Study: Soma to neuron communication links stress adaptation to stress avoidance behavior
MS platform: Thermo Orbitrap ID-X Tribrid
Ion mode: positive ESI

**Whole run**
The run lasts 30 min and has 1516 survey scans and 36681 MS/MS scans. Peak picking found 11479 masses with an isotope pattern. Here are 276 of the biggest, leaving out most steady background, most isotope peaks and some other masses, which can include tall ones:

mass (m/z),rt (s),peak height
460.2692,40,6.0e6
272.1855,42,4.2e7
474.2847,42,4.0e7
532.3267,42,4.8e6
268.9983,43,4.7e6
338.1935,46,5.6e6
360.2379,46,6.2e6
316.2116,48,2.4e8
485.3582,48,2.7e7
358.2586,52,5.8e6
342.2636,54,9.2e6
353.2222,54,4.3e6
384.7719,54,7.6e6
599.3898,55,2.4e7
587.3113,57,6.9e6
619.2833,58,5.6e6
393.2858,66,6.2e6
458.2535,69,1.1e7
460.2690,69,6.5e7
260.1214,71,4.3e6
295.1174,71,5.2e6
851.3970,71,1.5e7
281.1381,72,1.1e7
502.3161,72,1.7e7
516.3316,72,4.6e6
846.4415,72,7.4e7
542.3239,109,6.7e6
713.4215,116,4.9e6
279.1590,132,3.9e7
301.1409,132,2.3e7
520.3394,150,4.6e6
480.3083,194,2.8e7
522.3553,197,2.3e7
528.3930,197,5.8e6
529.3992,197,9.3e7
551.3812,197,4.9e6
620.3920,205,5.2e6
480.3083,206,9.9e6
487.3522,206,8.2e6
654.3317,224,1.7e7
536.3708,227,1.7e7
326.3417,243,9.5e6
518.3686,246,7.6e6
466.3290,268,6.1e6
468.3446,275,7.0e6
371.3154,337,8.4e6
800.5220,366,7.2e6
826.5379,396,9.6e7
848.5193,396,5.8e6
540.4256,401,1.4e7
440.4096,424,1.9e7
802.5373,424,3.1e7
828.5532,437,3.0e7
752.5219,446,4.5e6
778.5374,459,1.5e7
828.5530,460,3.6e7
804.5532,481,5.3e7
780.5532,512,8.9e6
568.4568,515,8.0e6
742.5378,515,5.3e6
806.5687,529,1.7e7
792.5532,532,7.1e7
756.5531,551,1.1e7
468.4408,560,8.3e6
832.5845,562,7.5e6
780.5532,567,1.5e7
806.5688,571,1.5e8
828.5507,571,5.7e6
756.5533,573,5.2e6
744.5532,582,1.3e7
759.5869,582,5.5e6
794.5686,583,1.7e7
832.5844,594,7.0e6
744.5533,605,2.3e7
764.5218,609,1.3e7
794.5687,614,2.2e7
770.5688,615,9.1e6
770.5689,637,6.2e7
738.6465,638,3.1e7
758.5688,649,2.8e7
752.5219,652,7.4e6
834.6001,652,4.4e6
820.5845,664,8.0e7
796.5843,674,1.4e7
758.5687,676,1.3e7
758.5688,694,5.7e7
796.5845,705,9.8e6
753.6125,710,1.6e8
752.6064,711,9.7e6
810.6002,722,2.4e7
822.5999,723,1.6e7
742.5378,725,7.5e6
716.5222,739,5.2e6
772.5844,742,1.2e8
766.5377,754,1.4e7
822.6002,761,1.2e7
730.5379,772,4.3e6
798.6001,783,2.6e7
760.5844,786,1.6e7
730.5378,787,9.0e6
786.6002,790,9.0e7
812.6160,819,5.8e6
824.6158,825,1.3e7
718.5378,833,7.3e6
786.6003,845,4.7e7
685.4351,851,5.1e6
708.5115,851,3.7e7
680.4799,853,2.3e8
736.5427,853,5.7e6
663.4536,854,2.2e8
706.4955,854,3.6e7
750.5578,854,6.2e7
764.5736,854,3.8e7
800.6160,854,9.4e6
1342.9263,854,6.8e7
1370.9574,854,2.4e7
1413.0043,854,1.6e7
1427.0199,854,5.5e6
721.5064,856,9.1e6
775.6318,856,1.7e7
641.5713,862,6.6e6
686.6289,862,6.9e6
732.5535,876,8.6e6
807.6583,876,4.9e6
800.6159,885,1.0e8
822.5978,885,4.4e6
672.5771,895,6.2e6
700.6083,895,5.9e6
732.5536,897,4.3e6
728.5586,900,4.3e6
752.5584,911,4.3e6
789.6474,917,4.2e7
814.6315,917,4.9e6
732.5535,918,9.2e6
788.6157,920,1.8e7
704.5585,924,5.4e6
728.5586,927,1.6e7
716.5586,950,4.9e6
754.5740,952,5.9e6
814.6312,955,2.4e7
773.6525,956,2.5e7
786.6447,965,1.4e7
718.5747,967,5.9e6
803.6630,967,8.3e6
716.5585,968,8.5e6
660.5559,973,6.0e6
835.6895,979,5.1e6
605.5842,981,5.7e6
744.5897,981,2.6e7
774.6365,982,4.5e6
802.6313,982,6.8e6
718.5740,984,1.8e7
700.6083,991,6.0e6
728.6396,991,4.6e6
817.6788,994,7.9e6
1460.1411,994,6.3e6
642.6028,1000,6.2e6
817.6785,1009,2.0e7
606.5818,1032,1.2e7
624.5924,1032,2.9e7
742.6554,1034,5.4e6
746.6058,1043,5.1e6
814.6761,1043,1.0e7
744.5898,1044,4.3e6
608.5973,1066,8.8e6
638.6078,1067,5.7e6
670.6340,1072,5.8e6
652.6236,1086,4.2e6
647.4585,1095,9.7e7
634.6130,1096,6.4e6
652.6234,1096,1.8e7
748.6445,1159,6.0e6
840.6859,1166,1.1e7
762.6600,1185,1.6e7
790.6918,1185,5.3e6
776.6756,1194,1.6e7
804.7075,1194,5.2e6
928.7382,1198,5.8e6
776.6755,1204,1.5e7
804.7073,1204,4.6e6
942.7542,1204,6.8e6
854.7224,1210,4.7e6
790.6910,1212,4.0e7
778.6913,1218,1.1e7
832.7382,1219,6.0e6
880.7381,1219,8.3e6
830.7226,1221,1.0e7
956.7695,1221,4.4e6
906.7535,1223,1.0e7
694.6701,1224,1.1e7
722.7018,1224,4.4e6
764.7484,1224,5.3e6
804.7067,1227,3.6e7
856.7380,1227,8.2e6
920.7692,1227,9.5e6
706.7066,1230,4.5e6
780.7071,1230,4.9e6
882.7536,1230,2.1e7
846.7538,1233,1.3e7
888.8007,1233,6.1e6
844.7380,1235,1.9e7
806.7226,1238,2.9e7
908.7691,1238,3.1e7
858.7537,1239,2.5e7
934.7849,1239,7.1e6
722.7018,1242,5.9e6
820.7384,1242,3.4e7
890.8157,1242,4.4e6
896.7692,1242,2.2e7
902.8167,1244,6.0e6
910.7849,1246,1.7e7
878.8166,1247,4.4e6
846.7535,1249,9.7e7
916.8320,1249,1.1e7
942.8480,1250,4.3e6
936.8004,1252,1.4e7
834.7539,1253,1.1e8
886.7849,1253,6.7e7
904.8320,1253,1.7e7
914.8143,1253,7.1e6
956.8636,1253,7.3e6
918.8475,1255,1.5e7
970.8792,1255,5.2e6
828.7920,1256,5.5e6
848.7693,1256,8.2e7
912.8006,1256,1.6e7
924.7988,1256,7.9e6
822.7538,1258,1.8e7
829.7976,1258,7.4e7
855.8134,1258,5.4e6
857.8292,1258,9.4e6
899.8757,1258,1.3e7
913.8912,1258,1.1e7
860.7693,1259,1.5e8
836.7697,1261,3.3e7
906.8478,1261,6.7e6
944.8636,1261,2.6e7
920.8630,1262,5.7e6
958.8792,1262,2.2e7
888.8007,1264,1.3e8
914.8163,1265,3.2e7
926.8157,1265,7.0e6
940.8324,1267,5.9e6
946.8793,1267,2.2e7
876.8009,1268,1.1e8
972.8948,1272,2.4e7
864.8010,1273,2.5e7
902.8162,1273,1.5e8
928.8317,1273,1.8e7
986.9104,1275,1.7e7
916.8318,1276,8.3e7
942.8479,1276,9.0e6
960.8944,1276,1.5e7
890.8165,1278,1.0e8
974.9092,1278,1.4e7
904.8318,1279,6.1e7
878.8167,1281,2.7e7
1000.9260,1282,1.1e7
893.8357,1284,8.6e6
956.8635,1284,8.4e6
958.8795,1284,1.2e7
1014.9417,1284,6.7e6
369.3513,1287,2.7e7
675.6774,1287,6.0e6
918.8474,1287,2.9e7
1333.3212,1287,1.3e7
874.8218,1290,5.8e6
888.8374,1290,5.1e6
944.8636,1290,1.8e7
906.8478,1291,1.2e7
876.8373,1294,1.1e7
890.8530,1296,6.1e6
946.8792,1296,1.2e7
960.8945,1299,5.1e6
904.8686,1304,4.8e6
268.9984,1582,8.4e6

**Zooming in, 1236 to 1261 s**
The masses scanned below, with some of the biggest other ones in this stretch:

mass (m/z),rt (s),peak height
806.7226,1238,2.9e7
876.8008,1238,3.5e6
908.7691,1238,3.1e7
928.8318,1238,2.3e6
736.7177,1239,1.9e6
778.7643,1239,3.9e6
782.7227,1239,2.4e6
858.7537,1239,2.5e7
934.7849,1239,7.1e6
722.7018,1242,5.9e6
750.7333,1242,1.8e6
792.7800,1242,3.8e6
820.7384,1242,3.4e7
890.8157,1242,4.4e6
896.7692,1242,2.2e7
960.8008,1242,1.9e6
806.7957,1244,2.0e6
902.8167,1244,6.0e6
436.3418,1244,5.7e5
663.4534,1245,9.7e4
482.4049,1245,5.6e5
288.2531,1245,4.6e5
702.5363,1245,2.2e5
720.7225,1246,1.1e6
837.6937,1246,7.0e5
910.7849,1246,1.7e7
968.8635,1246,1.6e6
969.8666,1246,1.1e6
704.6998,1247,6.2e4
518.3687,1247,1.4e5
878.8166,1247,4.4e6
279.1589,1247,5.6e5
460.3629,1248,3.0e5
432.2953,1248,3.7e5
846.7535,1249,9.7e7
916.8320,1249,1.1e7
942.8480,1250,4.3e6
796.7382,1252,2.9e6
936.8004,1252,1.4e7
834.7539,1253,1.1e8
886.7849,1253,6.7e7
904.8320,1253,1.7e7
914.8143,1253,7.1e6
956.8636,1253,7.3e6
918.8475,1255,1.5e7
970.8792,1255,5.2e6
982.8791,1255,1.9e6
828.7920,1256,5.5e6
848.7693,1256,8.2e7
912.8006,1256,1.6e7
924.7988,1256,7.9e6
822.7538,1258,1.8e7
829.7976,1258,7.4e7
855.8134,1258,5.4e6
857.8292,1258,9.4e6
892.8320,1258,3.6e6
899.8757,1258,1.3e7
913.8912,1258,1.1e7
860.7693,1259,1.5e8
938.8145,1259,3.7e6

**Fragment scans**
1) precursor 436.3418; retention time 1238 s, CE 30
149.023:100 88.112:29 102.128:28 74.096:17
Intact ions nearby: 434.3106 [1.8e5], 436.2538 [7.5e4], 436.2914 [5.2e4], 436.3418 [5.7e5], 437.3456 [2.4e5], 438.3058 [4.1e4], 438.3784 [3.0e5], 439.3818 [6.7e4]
The ion is C26H46NO4+. (p = 0.99). Likely class: Benzene and substituted derivatives.
Peak formulas, by exact mass: 149.023: C8H5O3+; 102.128: C6H16N+; 88.112: C5H14N+; 74.096: C4H12N+

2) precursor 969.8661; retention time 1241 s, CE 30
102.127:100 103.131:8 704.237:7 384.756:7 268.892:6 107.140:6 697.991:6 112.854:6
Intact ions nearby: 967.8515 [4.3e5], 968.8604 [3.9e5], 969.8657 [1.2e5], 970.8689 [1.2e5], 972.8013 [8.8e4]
Ion formula probably C62H114NO6+. The selected precursor is its M+1 isotope peak. (p = 0.83)

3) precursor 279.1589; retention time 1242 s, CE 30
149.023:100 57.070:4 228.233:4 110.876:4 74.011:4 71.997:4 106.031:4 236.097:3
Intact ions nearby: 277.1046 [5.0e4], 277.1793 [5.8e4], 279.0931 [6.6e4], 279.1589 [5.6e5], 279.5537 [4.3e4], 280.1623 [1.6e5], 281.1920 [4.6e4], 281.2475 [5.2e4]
Likely formula C16H22O4 ([M+H]+, ion C16H23O4+). (p = 0.95). Likely class: Benzene and substituted derivatives.
Peak formulas, by exact mass: 149.023: C8H5O3+; 57.070: C4H9+

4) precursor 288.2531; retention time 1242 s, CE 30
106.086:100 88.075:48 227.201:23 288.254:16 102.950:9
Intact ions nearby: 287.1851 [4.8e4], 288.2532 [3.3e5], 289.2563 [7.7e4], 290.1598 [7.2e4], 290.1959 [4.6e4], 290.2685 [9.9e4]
[M+H]+ of C16H33NO3: Lauryl diethanolamide, CCCCCCCCCCCC(=O)N(CCO)CCO, or an isomer much like it. (p = 0.99). Likely class: Fatty Acyls.
Peak formulas, by exact mass: 288.254: precursor; 227.201: C14H27O2+ loss of C2H7NO; 106.086: C4H12NO2+; 88.075: C4H10NO+
Structure candidates for C16H33NO3 [M+H]+, most likely first: Lauryl diethanolamide, CCCCCCCCCCCC(=O)N(CCO)CCO 0.16; not listed 0.84

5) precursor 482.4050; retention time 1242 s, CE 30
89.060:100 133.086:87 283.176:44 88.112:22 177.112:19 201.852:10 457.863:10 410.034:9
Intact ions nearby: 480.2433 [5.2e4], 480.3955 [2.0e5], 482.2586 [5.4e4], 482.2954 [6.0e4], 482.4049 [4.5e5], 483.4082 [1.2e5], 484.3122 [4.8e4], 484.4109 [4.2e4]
The ion is C25H56NO7+. (p = 0.98) Likely class: Organooxygen compounds.

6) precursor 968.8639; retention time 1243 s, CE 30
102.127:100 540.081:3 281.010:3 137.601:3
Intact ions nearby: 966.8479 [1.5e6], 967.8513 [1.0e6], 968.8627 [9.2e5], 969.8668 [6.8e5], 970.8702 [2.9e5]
Ion formula probably C62H114NO6+. (p = 0.72)

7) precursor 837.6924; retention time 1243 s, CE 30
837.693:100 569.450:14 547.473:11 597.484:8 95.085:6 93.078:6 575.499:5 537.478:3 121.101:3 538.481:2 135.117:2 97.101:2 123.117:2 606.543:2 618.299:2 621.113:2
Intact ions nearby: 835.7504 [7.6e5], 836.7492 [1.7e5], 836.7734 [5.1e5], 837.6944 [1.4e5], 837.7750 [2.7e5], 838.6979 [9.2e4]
Ion formula probably C52H94NaO6+. The spectrum may be mixed.

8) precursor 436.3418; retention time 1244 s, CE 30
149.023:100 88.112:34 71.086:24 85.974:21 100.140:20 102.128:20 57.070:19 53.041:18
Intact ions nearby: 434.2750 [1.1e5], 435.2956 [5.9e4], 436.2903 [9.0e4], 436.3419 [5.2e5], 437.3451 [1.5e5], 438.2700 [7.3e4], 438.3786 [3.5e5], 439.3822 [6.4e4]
The ion is C26H46NO4+. (p = 1.00). Likely class: Benzene and substituted derivatives.
Peak formulas, by exact mass: 149.023: C8H5O3+; 71.086: C5H11+; 57.070: C4H9+

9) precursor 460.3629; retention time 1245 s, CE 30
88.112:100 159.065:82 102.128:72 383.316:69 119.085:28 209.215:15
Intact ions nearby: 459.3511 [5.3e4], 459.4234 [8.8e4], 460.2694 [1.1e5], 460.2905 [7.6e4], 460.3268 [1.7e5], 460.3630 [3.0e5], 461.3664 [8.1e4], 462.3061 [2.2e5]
The ion is C25H50NO6+. (p = 0.96).
Peak formulas, by exact mass: 383.316: C23H43O4+ loss of C2H7NO2; 159.065: C7H11O4+; 119.085: C9H11+

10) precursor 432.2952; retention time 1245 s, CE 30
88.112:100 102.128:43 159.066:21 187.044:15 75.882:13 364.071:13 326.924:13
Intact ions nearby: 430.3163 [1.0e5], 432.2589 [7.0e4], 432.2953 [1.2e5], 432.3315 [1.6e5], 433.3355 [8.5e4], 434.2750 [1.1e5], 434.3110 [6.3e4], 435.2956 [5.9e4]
Ion formula probably C22H42NO7+. (p = 0.72) The spectrum may be mixed.
Peak formulas, by exact mass: 159.066: C7H11O4+; 102.128: C6H16N+; 88.112: C5H14N+
Structure candidates for C22H38O7 [M+NH4]+, most likely first: Ascorbyl palmitate, CCCCCCCCCCCCCCCC(=O)OCC(O)C1OC(=O)C(O)=C1O 0.14; not listed 0.86

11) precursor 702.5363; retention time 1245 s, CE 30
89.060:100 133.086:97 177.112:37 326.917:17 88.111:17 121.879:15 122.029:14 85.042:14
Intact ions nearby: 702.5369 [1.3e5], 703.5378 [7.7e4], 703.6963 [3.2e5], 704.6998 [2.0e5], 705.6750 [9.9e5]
Likely formula C35H72O12 ([M+NH4]+, ion C35H76NO12+). (p = 0.79). Likely class: Organooxygen compounds.
Peak formulas, by exact mass: 177.112: C8H17O4+; 133.086: C6H13O3+; 89.060: C4H9O2+
Structure candidates for C35H72O12 [M+NH4]+, most likely first: CCCCCCCCCCCCCOCCOCCOCCOCCOCCOCCOCCOCCOCCOCCOCCO 0.49; CC(C)CCCCCCCCCCOCCOCCOCCOCCOCCOCCOCCOCCOCCOCCOCCO 0.03; not listed 0.48

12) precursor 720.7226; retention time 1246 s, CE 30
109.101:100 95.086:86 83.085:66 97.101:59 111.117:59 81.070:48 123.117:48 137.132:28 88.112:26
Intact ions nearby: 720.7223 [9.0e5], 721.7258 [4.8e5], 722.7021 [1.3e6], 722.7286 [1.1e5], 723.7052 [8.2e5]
Ion formula probably C47H94NO3+. (p = 0.57).
Peak formulas, by exact mass: 137.132: C10H17+; 123.117: C9H15+; 111.117: C8H15+; 109.101: C8H13+; 97.101: C7H13+; 95.086: C7H11+; 83.085: C6H11+; 81.070: C6H9+

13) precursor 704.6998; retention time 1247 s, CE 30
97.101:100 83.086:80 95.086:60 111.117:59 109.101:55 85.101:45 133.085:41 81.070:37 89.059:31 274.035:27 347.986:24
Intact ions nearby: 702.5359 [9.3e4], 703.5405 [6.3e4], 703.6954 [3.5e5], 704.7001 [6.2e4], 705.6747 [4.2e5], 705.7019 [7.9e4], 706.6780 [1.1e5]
Small ions: 111.117 C8H15+, 109.101 C8H13+, 97.101 C7H13+, 95.086 C7H11+, 85.101 C6H13+, 83.086 C6H11+, 81.070 C6H9+.

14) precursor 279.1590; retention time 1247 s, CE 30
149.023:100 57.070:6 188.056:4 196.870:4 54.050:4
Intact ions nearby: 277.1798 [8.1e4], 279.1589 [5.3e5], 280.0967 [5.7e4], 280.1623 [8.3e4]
Likely formula C16H22O4 ([M+H]+, ion C16H23O4+). (p = 0.84). Likely class: Benzene and substituted derivatives.
Peak formulas, by exact mass: 149.023: C8H5O3+; 57.070: C4H9+
Structure candidates for C16H22O4 [M+H]+, most likely first: Dibutyl phthalate, CCCCOC(=O)c1ccccc1C(=O)OCCCC 0.32; Diisobutyl phthalate, CC(C)COC(=O)c1ccccc1C(=O)OCC(C)C 0.19; Octyl hydrogen phthalate, CCCCCCCCOC(=O)c1ccccc1C(=O)O 0.05; not listed 0.44

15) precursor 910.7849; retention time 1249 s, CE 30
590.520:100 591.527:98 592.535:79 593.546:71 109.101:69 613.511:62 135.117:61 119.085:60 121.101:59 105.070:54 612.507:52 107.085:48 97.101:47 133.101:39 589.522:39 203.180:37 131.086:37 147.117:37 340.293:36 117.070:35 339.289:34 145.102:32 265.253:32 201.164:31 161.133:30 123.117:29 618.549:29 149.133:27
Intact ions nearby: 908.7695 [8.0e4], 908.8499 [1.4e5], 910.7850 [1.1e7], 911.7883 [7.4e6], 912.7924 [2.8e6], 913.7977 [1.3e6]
The ion is C58H104NO6+. (p = 0.95). Likely class: Glycerolipids.
Peak formulas, by exact mass: 589.522: C41H67NO+•; 339.289: C21H39O3+; 265.253: C18H33O+; 203.180: C15H23+; 201.164: C15H21+; 161.133: C12H17+; 149.133: C11H17+; 147.117: C11H15+; 145.102: C11H13+; 135.117: C10H15+; 133.101: C10H13+; 131.086: C10H11+; 123.117: C9H15+; 121.101: C9H13+; 119.085: C9H11+; 117.070: C9H9+; 109.101: C8H13+; 107.085: C8H11+; 105.070: C8H9+; 97.101: C7H13+

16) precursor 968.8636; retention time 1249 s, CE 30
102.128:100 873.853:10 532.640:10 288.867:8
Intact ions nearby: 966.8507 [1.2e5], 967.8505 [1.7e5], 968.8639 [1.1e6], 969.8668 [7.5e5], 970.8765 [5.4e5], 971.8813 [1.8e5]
The ion is C62H114NO6+. (p = 0.91) Likely class: Glycerolipids.

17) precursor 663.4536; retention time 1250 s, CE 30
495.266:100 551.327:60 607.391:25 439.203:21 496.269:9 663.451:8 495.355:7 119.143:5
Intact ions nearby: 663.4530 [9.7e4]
Likely Tris(2,4-di-tert-butylphenyl)phosphate, CC(C)(C)c1ccc(OP(=O)(Oc2ccc(C(C)(C)C)cc2C(C)(C)C)Oc2ccc(C(C)(C)C)cc2C(C)(C)C)c(C(C)(C)C)c1 (C42H63O4P, [M+H]+). (p = 0.81). Likely class: Organic phosphoric acids and derivatives.
Peak formulas, by exact mass: 663.451: precursor; 607.391: C38H56O4P+ loss of C4H8; 551.327: C34H48O4P+; 495.266: C30H40O4P+; 439.203: C26H32O4P+
Structure candidates for C42H63O4P [M+H]+, most likely first: Tris(2,4-di-tert-butylphenyl)phosphate, CC(C)(C)c1ccc(OP(=O)(Oc2ccc(C(C)(C)C)cc2C(C)(C)C)Oc2ccc(C(C)(C)C)cc2C(C)(C)C)c(C(C)(C)C)c1 0.81; not listed 0.19

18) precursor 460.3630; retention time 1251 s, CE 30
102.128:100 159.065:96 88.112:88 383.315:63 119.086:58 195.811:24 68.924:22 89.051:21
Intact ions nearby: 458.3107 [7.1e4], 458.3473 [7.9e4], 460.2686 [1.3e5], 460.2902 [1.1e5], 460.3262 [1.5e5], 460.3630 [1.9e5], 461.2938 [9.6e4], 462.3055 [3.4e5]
The ion is C25H50NO6+. (p = 0.96).
Peak formulas, by exact mass: 383.315: C23H43O4+ loss of C2H7NO2; 159.065: C7H11O4+; 119.086: C9H11+

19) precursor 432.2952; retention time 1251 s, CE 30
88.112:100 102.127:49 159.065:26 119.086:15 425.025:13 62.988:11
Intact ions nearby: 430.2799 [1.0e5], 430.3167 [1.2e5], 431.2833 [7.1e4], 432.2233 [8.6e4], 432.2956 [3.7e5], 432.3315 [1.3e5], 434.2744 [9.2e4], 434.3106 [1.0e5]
Ion formula probably C22H42NO7+. (p = 0.72).
Peak formulas, by exact mass: 159.065: C7H11O4+; 119.086: C9H11+; 102.127: C6H16N+; 88.112: C5H14N+
Structure candidates for C22H38O7 [M+NH4]+, most likely first: Ascorbyl palmitate, CCCCCCCCCCCCCCCC(=O)OCC(O)C1OC(=O)C(O)=C1O 0.14; not listed 0.86

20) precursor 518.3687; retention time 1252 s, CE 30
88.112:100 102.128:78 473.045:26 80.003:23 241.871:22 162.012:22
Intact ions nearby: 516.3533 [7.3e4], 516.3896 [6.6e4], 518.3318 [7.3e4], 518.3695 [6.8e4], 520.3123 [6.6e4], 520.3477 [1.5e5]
Small ions: 102.128 C6H16N+, 88.112 C5H14N+. The spectrum may be mixed.

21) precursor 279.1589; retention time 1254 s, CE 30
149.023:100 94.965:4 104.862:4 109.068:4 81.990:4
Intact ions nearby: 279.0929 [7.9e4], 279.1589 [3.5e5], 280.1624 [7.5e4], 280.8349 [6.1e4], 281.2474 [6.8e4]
Likely formula C16H22O4 ([M+H]+, ion C16H23O4+). (p = 0.73). Likely class: Benzene and substituted derivatives.
Peak formulas, by exact mass: 149.023: C8H5O3+
Structure candidates for C16H22O4 [M+H]+, most likely first: Diisobutyl phthalate, CC(C)COC(=O)c1ccccc1C(=O)OCC(C)C 0.26; Dibutyl phthalate, CCCCOC(=O)c1ccccc1C(=O)OCCCC 0.07; Octyl hydrogen phthalate, CCCCCCCCOC(=O)c1ccccc1C(=O)O 0.04; 2-Methyl butyl propyl phthalate, CCCOC(=O)c1ccccc1C(=O)OCC(C)CC 0.03; not listed 0.60

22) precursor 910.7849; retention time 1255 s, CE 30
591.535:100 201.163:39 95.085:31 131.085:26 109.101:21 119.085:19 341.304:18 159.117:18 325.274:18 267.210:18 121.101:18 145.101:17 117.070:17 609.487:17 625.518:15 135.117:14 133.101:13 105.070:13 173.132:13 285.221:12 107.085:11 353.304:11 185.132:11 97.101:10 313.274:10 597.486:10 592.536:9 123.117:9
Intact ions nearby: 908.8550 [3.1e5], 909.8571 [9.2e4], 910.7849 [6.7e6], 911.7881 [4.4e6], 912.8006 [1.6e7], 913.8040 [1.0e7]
Likely formula C58H100O6 ([M+NH4]+, ion C58H104NO6+). (p = 1.00). Likely class: Glycerolipids.
Peak formulas, by exact mass: 625.518: C41H69O4+; 609.487: C40H65O4+; 597.486: C39H65O4+; 591.535: C38H71O4+; 353.304: C22H41O3+; 341.304: C21H41O3+; 325.274: C20H37O3+; 313.274: C19H37O3+; 285.221: C20H29O+; 267.210: C20H27+; 201.163: C15H21+; 185.132: C14H17+; 173.132: C13H17+; 159.117: C12H15+; 145.101: C11H13+; 135.117: C10H15+; 133.101: C10H13+; 131.085: C10H11+; 123.117: C9H15+; 121.101: C9H13+; 119.085: C9H11+; 117.070: C9H9+; 109.101: C8H13+; 107.085: C8H11+; 105.070: C8H9+; 97.101: C7H13+; 95.085: C7H11+

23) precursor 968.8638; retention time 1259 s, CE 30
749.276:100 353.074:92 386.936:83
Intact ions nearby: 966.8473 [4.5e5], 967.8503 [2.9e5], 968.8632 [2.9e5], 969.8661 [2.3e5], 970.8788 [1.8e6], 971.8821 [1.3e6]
Ion formula probably C62H114NO6+. Some main peaks are unassigned, so the spectrum may be mixed.

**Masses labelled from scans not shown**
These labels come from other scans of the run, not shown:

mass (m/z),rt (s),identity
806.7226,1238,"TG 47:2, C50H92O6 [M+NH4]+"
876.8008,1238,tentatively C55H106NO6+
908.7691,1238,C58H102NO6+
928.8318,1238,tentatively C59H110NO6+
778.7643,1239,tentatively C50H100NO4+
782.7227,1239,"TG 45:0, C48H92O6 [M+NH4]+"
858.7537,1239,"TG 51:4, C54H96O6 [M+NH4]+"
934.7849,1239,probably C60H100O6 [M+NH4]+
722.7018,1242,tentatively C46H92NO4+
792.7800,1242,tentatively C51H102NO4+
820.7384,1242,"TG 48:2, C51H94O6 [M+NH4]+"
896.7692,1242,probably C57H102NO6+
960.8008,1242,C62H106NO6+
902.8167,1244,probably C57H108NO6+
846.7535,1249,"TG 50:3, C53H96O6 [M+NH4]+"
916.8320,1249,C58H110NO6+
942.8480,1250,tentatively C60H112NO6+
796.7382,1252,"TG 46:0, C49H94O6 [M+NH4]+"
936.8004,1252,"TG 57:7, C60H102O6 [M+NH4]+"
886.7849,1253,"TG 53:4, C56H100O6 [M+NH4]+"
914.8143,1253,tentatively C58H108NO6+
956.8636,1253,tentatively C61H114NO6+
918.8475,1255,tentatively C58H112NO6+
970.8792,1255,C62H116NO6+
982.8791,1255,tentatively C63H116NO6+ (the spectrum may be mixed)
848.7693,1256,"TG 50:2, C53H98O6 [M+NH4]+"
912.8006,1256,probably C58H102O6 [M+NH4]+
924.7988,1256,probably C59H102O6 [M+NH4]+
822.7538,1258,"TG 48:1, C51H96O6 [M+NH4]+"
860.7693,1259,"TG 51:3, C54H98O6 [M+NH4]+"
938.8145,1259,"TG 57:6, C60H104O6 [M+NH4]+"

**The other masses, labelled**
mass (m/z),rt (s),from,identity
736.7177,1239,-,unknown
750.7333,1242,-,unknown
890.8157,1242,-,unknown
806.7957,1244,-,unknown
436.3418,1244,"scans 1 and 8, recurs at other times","C26H46NO4+ (perhaps background, or a peak's tail)"
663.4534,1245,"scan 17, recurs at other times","likely Tris(2,4-di-tert-butylphenyl)phosphate, C42H63O4P [M+H]+, usually a lab contaminant (perhaps background, or a peak's tail)"
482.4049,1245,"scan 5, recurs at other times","C25H56NO7+ (perhaps background, or a peak's tail)"
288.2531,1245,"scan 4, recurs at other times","Lauryl diethanolamide or an isomer, C16H33NO3 [M+H]+, usually a lab contaminant (perhaps background, or a peak's tail)"
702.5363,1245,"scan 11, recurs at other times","probably C35H72O12 [M+NH4]+ (perhaps background, or a peak's tail)"
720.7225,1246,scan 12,tentatively C47H94NO3+
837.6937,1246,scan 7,tentatively C52H94NaO6+ (the spectrum may be mixed)
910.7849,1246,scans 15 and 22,probably C58H100O6 [M+NH4]+
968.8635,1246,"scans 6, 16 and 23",tentatively C62H114NO6+
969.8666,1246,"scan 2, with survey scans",probably an isotope peak of 968.8635
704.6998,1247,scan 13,unknown
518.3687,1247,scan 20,unknown
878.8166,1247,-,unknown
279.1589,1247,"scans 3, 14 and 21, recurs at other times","probably C16H22O4 [M+H]+ (perhaps background, or a peak's tail)"
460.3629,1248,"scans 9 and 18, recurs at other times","C25H50NO6+ (perhaps background, or a peak's tail)"
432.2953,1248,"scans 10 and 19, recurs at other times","tentatively C22H42NO7+ (the spectrum may be mixed) (perhaps background, or a peak's tail)"
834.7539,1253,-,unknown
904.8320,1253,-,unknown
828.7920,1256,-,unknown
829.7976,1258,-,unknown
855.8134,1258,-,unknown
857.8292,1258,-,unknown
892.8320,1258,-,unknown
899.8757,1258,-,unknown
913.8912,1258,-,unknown